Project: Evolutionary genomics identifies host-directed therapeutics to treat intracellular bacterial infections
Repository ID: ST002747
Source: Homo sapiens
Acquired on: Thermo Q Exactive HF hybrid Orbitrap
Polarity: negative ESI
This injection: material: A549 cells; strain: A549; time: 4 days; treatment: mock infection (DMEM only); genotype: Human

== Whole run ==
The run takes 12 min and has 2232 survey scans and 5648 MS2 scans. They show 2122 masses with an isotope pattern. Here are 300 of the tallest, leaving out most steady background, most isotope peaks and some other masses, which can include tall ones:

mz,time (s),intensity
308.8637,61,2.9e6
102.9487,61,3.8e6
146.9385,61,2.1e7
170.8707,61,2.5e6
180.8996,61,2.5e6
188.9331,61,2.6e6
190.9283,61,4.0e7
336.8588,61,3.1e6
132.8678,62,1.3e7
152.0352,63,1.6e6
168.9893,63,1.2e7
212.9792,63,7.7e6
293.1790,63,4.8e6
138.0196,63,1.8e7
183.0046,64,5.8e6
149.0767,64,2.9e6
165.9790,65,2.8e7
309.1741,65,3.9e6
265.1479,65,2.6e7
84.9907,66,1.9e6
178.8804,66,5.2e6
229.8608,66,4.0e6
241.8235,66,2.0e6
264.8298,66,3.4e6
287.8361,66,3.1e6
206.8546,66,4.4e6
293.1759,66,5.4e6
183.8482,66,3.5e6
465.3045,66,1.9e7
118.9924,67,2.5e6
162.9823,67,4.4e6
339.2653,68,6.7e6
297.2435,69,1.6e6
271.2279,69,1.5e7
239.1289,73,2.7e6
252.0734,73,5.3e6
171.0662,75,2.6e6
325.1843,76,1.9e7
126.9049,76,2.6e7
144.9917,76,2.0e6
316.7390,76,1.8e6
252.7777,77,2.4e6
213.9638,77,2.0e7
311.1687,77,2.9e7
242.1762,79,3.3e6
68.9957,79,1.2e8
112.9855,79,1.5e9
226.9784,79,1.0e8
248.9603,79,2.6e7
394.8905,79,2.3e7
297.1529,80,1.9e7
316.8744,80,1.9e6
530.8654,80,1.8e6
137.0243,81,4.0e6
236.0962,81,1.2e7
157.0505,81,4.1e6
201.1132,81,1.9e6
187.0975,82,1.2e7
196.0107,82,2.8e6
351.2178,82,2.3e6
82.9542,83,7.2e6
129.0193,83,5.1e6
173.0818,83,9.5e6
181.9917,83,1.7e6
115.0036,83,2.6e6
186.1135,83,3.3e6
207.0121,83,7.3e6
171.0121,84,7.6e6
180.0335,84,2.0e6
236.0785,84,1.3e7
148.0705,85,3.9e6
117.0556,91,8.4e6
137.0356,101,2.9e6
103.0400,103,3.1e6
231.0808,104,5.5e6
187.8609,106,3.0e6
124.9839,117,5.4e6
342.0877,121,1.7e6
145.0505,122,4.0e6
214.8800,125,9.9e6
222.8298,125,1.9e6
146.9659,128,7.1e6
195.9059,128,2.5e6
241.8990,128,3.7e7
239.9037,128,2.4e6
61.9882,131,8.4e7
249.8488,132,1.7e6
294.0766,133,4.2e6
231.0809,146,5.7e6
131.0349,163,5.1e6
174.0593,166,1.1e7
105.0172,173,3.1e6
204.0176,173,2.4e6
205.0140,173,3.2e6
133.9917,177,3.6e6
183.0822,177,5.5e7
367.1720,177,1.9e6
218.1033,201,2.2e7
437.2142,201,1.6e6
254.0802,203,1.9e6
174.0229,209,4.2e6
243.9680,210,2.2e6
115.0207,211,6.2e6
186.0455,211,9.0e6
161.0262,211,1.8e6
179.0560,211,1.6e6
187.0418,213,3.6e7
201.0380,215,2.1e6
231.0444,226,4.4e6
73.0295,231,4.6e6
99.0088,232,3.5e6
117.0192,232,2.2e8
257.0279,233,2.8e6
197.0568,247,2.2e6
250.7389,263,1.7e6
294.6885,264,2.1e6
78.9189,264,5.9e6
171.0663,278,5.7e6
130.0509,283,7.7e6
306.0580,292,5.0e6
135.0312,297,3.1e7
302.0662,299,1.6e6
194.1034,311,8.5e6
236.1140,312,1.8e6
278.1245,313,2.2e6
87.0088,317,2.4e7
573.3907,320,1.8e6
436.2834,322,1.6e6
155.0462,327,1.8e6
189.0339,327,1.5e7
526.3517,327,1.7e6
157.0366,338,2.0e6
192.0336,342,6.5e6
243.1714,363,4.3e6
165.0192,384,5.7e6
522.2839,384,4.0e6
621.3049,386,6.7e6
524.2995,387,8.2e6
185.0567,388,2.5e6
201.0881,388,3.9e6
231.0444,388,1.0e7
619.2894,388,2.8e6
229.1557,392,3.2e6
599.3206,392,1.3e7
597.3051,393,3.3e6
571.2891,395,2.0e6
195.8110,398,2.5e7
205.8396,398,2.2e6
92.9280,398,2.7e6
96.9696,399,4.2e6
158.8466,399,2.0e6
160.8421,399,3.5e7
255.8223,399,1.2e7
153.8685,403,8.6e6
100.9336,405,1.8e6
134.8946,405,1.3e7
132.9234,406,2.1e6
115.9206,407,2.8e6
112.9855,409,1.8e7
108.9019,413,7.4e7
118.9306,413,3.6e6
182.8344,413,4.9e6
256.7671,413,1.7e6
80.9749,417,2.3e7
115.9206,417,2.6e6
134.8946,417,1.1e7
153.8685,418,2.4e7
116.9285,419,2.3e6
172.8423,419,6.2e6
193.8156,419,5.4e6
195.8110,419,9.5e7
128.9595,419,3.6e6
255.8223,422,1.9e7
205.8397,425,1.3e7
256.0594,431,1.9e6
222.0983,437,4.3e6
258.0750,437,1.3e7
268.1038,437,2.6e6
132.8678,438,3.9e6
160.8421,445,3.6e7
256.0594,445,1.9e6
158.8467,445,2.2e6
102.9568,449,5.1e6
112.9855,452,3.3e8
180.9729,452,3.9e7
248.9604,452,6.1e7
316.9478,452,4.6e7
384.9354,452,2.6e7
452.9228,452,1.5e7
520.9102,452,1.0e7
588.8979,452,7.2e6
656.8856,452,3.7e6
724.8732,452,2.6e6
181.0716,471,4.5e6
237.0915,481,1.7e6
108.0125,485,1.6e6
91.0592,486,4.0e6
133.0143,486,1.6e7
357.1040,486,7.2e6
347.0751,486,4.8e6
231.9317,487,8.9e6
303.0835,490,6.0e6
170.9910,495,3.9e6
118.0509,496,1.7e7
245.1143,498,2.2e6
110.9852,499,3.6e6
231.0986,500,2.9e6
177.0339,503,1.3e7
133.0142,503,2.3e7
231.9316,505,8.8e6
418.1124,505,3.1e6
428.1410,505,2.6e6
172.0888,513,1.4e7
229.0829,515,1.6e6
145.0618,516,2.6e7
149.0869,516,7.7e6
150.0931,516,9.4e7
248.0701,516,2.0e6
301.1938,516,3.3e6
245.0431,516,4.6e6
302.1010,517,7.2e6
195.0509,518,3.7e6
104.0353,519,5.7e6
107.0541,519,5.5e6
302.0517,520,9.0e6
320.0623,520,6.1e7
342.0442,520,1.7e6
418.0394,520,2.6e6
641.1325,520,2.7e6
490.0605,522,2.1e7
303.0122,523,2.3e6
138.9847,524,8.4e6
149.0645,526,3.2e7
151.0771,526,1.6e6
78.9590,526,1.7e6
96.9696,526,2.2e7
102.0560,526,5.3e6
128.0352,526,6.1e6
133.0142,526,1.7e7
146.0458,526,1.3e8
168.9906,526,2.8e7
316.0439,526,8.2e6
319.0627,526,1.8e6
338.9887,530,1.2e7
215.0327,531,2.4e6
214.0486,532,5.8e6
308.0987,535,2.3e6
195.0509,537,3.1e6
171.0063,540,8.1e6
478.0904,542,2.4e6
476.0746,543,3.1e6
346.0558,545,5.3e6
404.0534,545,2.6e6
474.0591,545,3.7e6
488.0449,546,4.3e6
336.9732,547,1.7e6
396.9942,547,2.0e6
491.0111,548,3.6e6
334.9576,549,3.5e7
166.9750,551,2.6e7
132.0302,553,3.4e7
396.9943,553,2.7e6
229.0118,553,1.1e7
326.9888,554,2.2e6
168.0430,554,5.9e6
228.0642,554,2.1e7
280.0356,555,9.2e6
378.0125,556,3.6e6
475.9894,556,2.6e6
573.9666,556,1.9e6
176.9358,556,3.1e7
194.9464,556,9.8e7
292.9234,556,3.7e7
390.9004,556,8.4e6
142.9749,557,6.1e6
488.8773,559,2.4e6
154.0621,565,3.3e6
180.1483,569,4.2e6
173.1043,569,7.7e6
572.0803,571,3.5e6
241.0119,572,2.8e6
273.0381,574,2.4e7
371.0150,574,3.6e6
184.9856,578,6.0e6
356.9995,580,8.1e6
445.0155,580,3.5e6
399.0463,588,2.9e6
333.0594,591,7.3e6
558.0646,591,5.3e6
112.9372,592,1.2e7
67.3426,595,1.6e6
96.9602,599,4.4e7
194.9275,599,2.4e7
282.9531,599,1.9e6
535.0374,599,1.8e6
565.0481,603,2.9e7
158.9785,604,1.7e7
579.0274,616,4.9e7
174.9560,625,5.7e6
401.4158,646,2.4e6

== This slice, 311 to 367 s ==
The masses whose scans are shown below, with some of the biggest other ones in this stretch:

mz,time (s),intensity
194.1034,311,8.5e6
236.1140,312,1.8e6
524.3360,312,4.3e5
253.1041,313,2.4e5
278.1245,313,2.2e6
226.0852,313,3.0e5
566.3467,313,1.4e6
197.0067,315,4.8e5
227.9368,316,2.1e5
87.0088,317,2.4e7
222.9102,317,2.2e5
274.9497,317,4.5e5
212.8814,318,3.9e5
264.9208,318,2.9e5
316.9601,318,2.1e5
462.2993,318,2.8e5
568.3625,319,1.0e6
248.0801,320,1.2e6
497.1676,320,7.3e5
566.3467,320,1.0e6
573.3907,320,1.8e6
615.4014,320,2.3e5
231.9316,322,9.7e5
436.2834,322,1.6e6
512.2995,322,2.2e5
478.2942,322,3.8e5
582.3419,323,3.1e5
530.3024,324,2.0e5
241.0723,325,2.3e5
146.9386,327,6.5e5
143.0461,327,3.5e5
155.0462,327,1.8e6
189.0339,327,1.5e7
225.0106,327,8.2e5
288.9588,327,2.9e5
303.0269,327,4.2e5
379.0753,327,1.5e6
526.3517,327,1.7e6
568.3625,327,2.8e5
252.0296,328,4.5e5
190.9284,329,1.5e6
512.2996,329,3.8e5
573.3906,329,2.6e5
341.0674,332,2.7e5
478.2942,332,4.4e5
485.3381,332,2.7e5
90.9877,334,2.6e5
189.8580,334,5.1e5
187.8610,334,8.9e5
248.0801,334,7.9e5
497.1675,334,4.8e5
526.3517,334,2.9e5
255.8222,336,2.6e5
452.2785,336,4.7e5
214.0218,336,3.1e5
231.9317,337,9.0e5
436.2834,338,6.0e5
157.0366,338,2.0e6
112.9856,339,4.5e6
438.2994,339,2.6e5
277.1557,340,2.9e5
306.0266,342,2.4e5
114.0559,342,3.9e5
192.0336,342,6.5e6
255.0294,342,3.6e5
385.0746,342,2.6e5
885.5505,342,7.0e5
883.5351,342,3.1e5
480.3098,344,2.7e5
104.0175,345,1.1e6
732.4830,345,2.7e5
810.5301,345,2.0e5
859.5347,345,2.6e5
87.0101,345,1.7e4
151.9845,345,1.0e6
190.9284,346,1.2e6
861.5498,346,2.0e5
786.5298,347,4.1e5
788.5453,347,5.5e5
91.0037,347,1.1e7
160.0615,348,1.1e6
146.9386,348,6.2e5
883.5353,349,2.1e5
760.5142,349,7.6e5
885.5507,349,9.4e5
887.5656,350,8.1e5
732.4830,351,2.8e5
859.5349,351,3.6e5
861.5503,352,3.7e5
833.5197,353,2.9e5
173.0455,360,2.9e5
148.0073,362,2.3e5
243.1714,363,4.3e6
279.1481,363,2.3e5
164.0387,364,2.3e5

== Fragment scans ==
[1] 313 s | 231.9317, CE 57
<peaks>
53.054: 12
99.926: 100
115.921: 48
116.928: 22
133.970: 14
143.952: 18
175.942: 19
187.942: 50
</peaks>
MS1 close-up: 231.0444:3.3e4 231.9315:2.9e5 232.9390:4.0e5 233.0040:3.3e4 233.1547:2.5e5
Likely inorganic or metal-containing ion. Confidence 0.80.

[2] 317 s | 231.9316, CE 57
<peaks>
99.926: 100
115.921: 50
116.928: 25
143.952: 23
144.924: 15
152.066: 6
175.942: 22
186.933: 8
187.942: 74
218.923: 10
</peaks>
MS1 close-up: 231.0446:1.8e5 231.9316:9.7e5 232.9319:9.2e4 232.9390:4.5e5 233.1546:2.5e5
Likely inorganic or metal-containing ion. Confidence 0.80.

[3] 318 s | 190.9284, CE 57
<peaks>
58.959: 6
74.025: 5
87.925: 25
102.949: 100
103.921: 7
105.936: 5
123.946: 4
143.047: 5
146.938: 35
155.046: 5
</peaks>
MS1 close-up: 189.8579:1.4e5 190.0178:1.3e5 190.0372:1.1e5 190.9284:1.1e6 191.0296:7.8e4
Likely inorganic or metal-containing ion. Confidence 0.80.

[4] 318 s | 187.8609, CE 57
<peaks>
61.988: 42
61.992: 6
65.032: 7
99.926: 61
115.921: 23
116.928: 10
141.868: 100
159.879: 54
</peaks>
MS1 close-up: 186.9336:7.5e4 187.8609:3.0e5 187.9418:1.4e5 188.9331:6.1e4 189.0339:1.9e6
Likely inorganic or metal-containing ion. Confidence 0.80.

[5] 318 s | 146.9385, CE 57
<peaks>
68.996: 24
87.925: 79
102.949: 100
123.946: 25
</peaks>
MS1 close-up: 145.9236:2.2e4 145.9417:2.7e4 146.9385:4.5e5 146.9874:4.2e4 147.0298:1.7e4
Likely iron adduct ion: FeC2H3O4-. Confidence 0.96.

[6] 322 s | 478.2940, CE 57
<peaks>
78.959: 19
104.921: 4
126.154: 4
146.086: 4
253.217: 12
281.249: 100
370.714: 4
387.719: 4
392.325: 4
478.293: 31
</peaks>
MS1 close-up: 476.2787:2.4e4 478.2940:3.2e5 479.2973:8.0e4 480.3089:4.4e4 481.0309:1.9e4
Ion formula C23H45NO7P-; adduct and structure open. Confidence 1.00. Class: Glycerophospholipids.
Fragment ions: 78.959 = O3P- | 253.217 = C16H29O2- | 281.249 = C18H33O2- | 478.293 = precursor

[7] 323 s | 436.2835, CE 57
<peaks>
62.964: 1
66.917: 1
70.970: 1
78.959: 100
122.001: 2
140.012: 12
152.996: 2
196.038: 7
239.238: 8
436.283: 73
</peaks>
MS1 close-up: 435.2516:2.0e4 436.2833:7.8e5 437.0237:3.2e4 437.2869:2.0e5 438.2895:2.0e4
Likely formula C21H44NO6P ([M-H]-, ion C21H43NO6P-). Confidence 1.00.
Fragment ions: 78.959 = O3P- | 140.012 = C2H7NO4P- | 196.038 = C5H11NO5P- | 239.238 = C16H31O- | 436.283 = precursor

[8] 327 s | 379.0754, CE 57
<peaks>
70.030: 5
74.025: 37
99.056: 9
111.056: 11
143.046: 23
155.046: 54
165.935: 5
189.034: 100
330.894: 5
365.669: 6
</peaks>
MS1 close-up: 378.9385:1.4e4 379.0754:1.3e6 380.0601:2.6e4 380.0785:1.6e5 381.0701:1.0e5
Ion formula C12H19N4O6S2-; adduct and structure open. Confidence 0.95. Class: Carboxylic acids and derivatives.
Fragment ions: 70.030 = C3H4NO- | 74.025 = C2H4NO2- | 99.056 = C4H7N2O- | 111.056 = C5H7N2O- | 143.046 = C5H7N2O3- | 155.046 = C6H7N2O3- | 189.034 = C6H9N2O3S-

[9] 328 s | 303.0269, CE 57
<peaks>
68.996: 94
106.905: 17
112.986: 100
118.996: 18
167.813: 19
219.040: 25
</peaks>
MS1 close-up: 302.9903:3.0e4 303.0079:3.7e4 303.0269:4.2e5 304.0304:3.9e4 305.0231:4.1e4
Ion formula C8H10F3N2O5S-; adduct and structure open. Confidence 0.98. Class: Carboxylic acids and derivatives. Another ion of the same compound would help confirm this.
Fragment ions: 68.996 = CF3-

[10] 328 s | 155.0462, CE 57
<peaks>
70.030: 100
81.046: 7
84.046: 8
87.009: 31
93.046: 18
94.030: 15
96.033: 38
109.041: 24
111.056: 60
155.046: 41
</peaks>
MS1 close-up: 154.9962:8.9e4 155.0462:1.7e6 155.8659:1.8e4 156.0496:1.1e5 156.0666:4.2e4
Appears at about the same time as scan 8, whose fragments include this mass, so it may be a piece formed before the scan. From this scan alone: Ion formula C6H7N2O3-; adduct and structure open. Confidence 1.00.
Fragment ions: 70.030 = C3H4NO- (C3H3NO2 lost) | 81.046 = C4H5N2- (C2H2O3 lost) | 84.046 = C4H6NO- (C2HNO2 lost) | 87.009 = C3H3O3- (C3H4N2 lost) | 93.046 = C5H5N2- (CH2O3 lost) | 94.030 = C5H4NO- (CH3NO2 lost) | 96.033 = C4H4N2O-• | 109.041 = C5H5N2O- (CH2O2 lost) | 111.056 = C5H7N2O- (CO2 lost) | 155.046 = precursor

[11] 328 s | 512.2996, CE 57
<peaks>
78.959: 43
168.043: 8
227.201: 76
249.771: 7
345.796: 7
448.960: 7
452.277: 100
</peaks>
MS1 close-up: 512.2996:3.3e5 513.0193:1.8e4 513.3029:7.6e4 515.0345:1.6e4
Fragments are those of a lysophosphatidylcholine. Mass fits LPC 14:0, C22H46NO7P, as [M+HCOO]-.
Fragment ions: 78.959 = O3P- | 168.043 = C4H11NO4P- | 227.201 = C14H27O2- | 452.277 = C21H43NO7P- (C2H4O2 lost)

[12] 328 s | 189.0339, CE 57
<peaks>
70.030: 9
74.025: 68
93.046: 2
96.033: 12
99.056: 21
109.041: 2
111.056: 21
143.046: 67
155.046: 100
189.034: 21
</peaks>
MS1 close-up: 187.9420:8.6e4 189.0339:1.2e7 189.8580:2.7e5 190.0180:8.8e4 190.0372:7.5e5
Ion formula C6H9N2O3S-; adduct and structure open. Confidence 1.00. Class: Carboxylic acids and derivatives.
Fragment ions: 70.030 = C3H4NO- | 74.025 = C2H4NO2- | 96.033 = C4H4N2O-• | 99.056 = C4H7N2O- (C2H2O2S lost) | 111.056 = C5H7N2O- (CH2O2S lost) | 143.046 = C5H7N2O3- (CH2S lost) | 155.046 = C6H7N2O3- (H2S lost) | 189.034 = precursor

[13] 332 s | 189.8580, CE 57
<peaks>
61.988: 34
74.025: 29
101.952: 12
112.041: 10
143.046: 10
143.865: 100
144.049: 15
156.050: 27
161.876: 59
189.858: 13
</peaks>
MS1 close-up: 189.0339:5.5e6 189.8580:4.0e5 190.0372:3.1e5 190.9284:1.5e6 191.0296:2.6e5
Unassigned. The spectrum may be mixed.

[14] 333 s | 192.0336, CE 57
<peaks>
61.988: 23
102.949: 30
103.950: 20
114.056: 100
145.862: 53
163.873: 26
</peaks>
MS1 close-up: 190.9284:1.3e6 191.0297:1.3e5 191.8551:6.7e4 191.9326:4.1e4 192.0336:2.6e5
Ion formula C6H10NO4S-; adduct and structure open. Much of the strong signal is not assigned to this ion.

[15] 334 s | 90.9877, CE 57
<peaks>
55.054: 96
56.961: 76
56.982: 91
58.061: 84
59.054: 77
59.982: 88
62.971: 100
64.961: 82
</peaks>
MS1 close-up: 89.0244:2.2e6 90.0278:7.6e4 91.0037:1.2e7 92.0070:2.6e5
Likely inorganic or metal-containing ion. Confidence 0.65. The spectrum may be mixed.

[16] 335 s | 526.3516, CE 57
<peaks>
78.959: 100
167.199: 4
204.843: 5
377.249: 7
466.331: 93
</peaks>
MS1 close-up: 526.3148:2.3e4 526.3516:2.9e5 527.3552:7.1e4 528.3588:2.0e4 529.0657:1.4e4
Tentatively the lipid LPC O-16:0 (C24H52NO6P, [M+HCOO]-). Confidence 0.55.
Fragment ions: 78.959 = O3P- | 466.331 = C23H49NO6P- (C2H4O2 lost)

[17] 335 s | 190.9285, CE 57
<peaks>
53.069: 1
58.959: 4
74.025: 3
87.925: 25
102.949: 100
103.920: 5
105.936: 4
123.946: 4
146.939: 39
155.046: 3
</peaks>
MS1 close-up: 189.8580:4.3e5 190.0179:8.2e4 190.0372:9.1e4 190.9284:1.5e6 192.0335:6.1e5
Likely inorganic or metal-containing ion. Confidence 0.80.

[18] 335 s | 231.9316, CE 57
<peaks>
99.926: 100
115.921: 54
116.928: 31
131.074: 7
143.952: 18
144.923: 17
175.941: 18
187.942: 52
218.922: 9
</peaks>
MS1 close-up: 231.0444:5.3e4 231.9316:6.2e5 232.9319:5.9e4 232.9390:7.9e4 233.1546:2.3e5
Likely inorganic or metal-containing ion. Confidence 0.80.

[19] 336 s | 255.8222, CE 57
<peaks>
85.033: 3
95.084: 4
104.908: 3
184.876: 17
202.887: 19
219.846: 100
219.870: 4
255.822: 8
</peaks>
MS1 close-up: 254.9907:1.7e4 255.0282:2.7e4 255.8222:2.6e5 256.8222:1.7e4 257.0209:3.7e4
Likely inorganic or metal-containing ion. Confidence 0.80.

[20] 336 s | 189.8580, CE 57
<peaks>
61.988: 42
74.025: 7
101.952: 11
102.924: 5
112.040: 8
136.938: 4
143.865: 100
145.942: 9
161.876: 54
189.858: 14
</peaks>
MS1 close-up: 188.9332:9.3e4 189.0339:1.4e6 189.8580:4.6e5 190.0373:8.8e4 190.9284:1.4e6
Unassigned.

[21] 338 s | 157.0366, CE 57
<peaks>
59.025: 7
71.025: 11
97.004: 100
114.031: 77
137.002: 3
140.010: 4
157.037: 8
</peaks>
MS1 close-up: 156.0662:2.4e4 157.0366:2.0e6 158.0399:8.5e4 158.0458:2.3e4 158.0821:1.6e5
C4H6N4O3, seen as [M-H]-. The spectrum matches Allantoin, N=C(O)NC1N=C(O)N=C1O (MSI level 2). The isomer allantonin (NC(=O)Nc1[nH]c(=O)[nH]c1O) fits about as well. (Azoles).
Fragment ions: 71.025 = C2H3N2O- (C2H2N2O2 lost) | 97.004 = C3HN2O2- (CH4N2O lost) | 114.031 = C3H4N3O2- (HNCO lost) | 140.010 = C4H2N3O3- (NH3 lost) | 157.037 = precursor

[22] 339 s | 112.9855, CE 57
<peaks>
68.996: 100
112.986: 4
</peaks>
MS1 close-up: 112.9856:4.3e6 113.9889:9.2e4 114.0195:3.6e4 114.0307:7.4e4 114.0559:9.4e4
Tentatively Trifluoroacetic acid, O=C(O)C(F)(F)F (C2HF3O2, [M-H]-). Confidence 0.51. Class: Carboxylic acids and derivatives. This scan alone may not settle the call.
Fragment ions: 68.996 = CF3- (CO2 lost) | 112.986 = precursor
Chance of each structure for C2HF3O2 [M-H]-: Trifluoroacetic acid, O=C(O)C(F)(F)F, p=0.51 | 2,2-difluoro-2-hydroxyacetyl fluoride, O=C(F)C(O)(F)F, p=0.08 | 3,3,4-trifluorodioxetane, FC1OOC1(F)F, p=0.03 | something else, p=0.38

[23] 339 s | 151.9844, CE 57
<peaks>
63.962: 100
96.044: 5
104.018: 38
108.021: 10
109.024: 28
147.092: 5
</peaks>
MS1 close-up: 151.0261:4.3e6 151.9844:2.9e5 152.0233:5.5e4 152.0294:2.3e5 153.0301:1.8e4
Likely formula C3H7NO2S2 ([M-H]-, ion C3H6NO2S2-). Confidence 0.77. The spectrum may be mixed.
Fragment ions: 104.018 = C3H6NOS- (OS lost)
Chance of each structure for C3H7NO2S2 [M-H]-: dimethylamino(sulfanylidene)methanesulfinic acid, CN(C)C(=S)S(=O)O, p=0.41 | something else, p=0.59

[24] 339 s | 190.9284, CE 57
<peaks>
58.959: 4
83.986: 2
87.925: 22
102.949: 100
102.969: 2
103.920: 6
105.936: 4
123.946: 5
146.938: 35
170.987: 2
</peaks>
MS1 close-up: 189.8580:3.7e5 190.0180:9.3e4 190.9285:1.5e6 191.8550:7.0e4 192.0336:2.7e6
Likely inorganic or metal-containing ion. Confidence 0.80.

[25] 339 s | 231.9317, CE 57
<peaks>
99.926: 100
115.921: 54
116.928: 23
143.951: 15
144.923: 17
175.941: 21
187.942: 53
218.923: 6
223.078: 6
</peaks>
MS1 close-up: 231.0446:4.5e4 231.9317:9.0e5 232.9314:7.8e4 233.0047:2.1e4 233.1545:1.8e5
Likely inorganic or metal-containing ion. Confidence 0.80.

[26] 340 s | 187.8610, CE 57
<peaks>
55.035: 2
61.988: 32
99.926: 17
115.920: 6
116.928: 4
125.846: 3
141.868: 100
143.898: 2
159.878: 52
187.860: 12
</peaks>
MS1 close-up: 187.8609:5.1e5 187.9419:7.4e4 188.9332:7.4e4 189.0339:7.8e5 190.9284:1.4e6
Likely inorganic or metal-containing ion. Confidence 0.80.

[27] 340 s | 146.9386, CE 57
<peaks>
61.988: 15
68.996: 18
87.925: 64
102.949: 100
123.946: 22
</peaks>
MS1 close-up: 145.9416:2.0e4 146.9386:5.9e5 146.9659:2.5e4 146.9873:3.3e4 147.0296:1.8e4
Likely iron adduct ion: FeC2H3O4-. Confidence 0.96.

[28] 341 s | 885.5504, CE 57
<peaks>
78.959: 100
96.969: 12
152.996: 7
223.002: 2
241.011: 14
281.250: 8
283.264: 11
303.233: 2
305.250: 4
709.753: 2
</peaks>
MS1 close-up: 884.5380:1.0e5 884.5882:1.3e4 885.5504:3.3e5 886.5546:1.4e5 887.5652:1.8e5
Probably PI 38:4, C47H83O13P, as [M-H]-. Confidence 0.81.
Fragment ions: 78.959 = O3P- | 96.969 = H2O4P- | 152.996 = C3H6O5P- | 241.011 = C6H10O8P- | 283.264 = C18H35O2-

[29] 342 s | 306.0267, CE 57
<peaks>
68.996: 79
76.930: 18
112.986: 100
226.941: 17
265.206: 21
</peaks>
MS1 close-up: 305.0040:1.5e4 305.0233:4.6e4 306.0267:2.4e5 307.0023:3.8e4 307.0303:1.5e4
Appears at about the same time as scan 14, and together they fit one molecule, C6H11NO4S, as [M-H]- there and [M+CF3COO]- here. That would make the ion C8H11F3NO6S-.
Fragment ions: 68.996 = CF3-

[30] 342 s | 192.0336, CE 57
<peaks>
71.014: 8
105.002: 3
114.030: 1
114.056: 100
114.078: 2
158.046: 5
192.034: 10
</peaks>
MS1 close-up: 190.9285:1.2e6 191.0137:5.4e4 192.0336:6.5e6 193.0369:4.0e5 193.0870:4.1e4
Ion formula C6H10NO4S-; adduct and structure open. Confidence 1.00. Class: Carboxylic acids and derivatives.
Fragment ions: 71.014 = C3H3O2- | 114.056 = C5H8NO2- (CH2O2S lost) | 158.046 = C6H8NO4- (H2S lost) | 192.034 = precursor

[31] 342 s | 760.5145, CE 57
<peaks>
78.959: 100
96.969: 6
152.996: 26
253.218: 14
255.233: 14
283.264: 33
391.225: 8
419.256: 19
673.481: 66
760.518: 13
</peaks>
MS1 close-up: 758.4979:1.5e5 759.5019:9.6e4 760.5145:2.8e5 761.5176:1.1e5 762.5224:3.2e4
Lipid: PS 34:1 (C40H76NO10P, [M-H]-).
Fragment ions: 78.959 = O3P- | 96.969 = H2O4P- | 152.996 = C3H6O5P- | 253.218 = C16H29O2- | 255.233 = C16H31O2- | 283.264 = C18H35O2- | 391.225 = C19H36O6P- | 419.256 = C21H40O6P- | 673.481 = C37H70O8P- (C3H5NO2 lost) | 760.518 = precursor

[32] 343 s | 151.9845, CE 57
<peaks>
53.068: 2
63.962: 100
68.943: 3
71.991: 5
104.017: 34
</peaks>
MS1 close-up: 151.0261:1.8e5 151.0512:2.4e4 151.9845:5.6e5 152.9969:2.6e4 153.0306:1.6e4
Likely formula C3H7NO2S2 ([M-H]-, ion C3H6NO2S2-). Confidence 0.79.
Fragment ions: 71.991 = C2H2NS- (CH4O2S lost) | 104.017 = C3H6NOS- (OS lost)
Chance of each structure for C3H7NO2S2 [M-H]-: dimethylamino(sulfanylidene)methanesulfinic acid, CN(C)C(=S)S(=O)O, p=0.41 | something else, p=0.59

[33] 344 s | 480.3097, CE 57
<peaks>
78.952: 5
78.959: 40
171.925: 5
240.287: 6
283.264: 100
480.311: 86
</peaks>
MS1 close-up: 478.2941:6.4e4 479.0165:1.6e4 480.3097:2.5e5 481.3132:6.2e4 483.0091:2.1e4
Probably LPE 18:0, C23H48NO7P, as [M-H]-. Confidence 0.77.
Fragment ions: 78.959 = O3P- | 283.264 = C18H35O2- | 480.311 = precursor

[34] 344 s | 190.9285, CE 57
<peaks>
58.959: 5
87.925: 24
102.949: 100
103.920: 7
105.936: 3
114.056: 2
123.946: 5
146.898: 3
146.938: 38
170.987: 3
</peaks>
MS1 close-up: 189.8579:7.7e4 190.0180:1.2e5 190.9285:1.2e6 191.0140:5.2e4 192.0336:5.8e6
Likely inorganic or metal-containing ion. Confidence 0.80.

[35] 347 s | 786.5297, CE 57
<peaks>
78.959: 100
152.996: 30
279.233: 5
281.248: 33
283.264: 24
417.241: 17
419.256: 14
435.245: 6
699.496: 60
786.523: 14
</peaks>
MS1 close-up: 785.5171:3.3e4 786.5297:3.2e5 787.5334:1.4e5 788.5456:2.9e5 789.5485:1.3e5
phosphatidylserine; PS 18:1_18:1; C42H78NO10P; [M-H]-.
Fragment ions: 78.959 = O3P- | 152.996 = C3H6O5P- | 279.233 = C18H31O2- | 281.248 = C18H33O2- | 283.264 = C18H35O2- | 417.241 = C21H38O6P- | 419.256 = C21H40O6P- | 699.496 = C39H72O8P- (C3H5NO2 lost) | 786.523 = precursor

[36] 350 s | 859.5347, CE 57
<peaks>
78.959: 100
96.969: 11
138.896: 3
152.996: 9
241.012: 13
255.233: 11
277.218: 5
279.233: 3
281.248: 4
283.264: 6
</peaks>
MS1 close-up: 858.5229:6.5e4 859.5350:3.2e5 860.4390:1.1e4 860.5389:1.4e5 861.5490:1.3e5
[M-H]- of PI 36:3, C45H81O13P. Confidence 0.98.
Fragment ions: 78.959 = O3P- | 96.969 = H2O4P- | 152.996 = C3H6O5P- | 241.012 = C6H10O8P- | 255.233 = C16H31O2- | 277.218 = C18H29O2- | 283.264 = C18H35O2-

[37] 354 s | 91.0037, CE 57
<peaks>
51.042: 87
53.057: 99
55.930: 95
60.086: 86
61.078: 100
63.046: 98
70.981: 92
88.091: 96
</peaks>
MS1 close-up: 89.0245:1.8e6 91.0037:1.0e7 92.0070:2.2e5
Best ion formula, uncertain: C2H3O4-. Much of the strong signal is not assigned to this ion.

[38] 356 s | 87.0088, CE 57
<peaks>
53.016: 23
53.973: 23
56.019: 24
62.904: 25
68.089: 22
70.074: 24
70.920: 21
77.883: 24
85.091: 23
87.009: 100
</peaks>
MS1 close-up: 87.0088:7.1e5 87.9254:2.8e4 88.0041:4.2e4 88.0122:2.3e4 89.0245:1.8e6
Best ion formula, uncertain: C3H3O3-. Much of the strong signal is not assigned to this ion.

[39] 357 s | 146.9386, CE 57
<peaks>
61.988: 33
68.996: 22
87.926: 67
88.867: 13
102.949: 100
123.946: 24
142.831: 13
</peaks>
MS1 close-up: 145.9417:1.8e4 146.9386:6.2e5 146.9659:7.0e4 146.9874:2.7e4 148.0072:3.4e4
Likely iron adduct ion: FeC2H3O4-. Confidence 0.96.

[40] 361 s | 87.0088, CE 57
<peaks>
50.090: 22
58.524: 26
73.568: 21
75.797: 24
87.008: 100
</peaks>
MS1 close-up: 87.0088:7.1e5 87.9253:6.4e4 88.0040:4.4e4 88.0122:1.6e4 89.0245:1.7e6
Best ion formula, uncertain: C3H3O3-. This scan alone may not settle the call.

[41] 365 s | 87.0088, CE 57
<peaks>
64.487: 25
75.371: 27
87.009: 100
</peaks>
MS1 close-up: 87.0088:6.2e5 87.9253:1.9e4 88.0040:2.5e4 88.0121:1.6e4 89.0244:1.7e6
Best ion formula, uncertain: C3H3O3-. This scan alone may not settle the call.

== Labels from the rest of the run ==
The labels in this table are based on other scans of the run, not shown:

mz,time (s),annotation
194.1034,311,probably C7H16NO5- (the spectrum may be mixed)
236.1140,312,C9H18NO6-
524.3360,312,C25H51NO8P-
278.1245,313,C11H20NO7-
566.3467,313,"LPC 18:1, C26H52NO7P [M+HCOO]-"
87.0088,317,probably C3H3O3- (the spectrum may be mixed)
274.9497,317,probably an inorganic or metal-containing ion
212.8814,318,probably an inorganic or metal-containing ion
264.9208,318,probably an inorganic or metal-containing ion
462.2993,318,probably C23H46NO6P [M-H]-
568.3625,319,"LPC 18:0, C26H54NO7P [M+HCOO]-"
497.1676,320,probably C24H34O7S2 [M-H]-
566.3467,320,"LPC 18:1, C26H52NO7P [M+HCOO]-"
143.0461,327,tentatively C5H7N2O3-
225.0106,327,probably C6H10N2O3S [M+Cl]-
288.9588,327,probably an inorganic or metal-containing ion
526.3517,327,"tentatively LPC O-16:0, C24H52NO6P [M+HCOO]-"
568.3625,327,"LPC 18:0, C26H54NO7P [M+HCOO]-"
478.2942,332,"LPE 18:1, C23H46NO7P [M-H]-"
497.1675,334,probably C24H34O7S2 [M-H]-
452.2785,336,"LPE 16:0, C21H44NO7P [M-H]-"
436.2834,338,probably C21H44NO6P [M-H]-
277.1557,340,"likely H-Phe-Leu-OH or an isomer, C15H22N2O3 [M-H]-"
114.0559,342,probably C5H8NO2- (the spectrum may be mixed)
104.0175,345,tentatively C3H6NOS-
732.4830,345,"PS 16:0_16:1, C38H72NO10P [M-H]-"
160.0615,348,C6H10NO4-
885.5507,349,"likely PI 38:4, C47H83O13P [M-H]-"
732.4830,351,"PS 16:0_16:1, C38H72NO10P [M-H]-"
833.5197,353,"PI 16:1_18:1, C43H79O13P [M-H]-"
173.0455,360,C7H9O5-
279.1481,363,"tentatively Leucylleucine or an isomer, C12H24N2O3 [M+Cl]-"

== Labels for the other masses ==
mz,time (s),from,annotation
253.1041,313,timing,probably [M+NO3]- of the molecule that gives 236.1140 (C8H17NO4)
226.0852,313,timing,probably [M+Cl]- of the molecule that gives 236.1140 (C8H17NO4)
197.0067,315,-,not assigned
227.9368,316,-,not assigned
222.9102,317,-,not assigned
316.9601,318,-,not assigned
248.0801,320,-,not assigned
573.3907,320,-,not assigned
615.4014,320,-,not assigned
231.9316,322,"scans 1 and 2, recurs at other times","probably an inorganic or metal-containing ion (perhaps background, or a peak's tail)"
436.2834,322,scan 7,probably C21H44NO6P [M-H]-
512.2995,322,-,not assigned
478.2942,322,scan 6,C23H45NO7P-
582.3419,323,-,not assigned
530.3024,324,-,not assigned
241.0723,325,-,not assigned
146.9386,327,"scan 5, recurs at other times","probably an iron adduct ion (perhaps background, or a peak's tail)"
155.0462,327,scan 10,C6H7N2O3-
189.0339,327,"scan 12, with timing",probably [M-H]- of the molecule that gives 225.0106 (C6H10N2O3S)
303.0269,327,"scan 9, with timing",probably [M+CF3COO]- of the molecule that gives 225.0106 (C6H10N2O3S)
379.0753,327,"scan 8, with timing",probably [2M-H]- of the molecule that gives 225.0106 (C6H10N2O3S)
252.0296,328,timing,probably [M+NO3]- of the molecule that gives 225.0106 (C6H10N2O3S)
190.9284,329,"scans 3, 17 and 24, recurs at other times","probably an inorganic or metal-containing ion (perhaps background, or a peak's tail)"
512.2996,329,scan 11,"LPC 14:0, C22H46NO7P [M+HCOO]-"
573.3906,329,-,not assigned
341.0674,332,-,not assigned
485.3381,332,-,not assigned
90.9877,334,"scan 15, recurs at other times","probably an inorganic or metal-containing ion (perhaps background, or a peak's tail)"
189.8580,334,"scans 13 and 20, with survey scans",probably an isotope peak of 187.8610
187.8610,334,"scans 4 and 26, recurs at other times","probably an inorganic or metal-containing ion (perhaps background, or a peak's tail)"
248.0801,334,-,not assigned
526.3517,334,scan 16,"tentatively LPC O-16:0, C24H52NO6P [M+HCOO]-"
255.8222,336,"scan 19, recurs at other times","probably an inorganic or metal-containing ion (perhaps background, or a peak's tail)"
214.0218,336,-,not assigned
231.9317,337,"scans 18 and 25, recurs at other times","probably an inorganic or metal-containing ion (perhaps background, or a peak's tail)"
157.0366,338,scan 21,"putatively Allantoin or an isomer, C4H6N4O3 [M-H]-"
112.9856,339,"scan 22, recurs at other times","tentatively Trifluoroacetic acid, C2HF3O2 [M-H]-, usually a lab contaminant (perhaps background, or a peak's tail)"
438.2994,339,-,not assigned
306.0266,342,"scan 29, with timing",probably [M+CF3COO]- of the molecule that gives 192.0336 (C6H11NO4S)
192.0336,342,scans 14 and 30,"probably C6H10NO4S- (the spectrum may be mixed), which with 255.0294, 306.0266 and 385.0746 fits [M-H]- of C6H11NO4S"
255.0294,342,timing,probably [M+NO3]- of the molecule that gives 192.0336 (C6H11NO4S)
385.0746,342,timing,probably [2M-H]- of the molecule that gives 192.0336 (C6H11NO4S)
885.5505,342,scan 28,"likely PI 38:4, C47H83O13P [M-H]-"
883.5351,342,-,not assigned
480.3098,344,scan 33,"likely LPE 18:0, C23H48NO7P [M-H]-"
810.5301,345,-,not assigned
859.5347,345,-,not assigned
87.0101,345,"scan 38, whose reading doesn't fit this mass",not assigned
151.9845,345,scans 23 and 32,probably C3H7NO2S2 [M-H]- (the spectrum may be mixed)
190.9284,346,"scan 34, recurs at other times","probably an inorganic or metal-containing ion (perhaps background, or a peak's tail)"
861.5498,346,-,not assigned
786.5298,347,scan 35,"PS 18:1_18:1, C42H78NO10P [M-H]-"
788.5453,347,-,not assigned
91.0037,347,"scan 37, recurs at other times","tentatively C2H3O4- (the spectrum may be mixed) (perhaps background, or a peak's tail)"
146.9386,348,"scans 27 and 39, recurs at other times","probably an iron adduct ion (perhaps background, or a peak's tail)"
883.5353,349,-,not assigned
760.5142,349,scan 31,"PS 34:1, C40H76NO10P [M-H]-"
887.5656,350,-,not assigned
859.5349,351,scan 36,"PI 36:3, C45H81O13P [M-H]-"
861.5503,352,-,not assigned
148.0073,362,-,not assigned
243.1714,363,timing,probably [M-H]- of the molecule that gives 279.1481 (tentatively Leucylleucine or an isomer)
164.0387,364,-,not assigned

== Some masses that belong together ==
- At 312 s, 3 masses probably come from one molecule, C8H17NO4: 236.1140 [M+HCOO]-, 226.0852 [M+Cl]- and 253.1041 [M+NO3]-.
- At 327 s, 5 masses probably come from one molecule, C6H10N2O3S: 225.0106 [M+Cl]-, 189.0339 [M-H]-, 252.0296 [M+NO3]-, 303.0269 [M+CF3COO]- and 379.0753 [2M-H]-.
- At 342 s, 4 masses probably come from one molecule, C6H11NO4S: 192.0336 [M-H]-, 255.0294 [M+NO3]-, 306.0266 [M+CF3COO]- and 385.0746 [2M-H]-.
- At 363 s, 2 masses probably come from one molecule, tentatively Leucylleucine or an isomer (C12H24N2O3): 279.1481 [M+Cl]- and 243.1714 [M-H]-.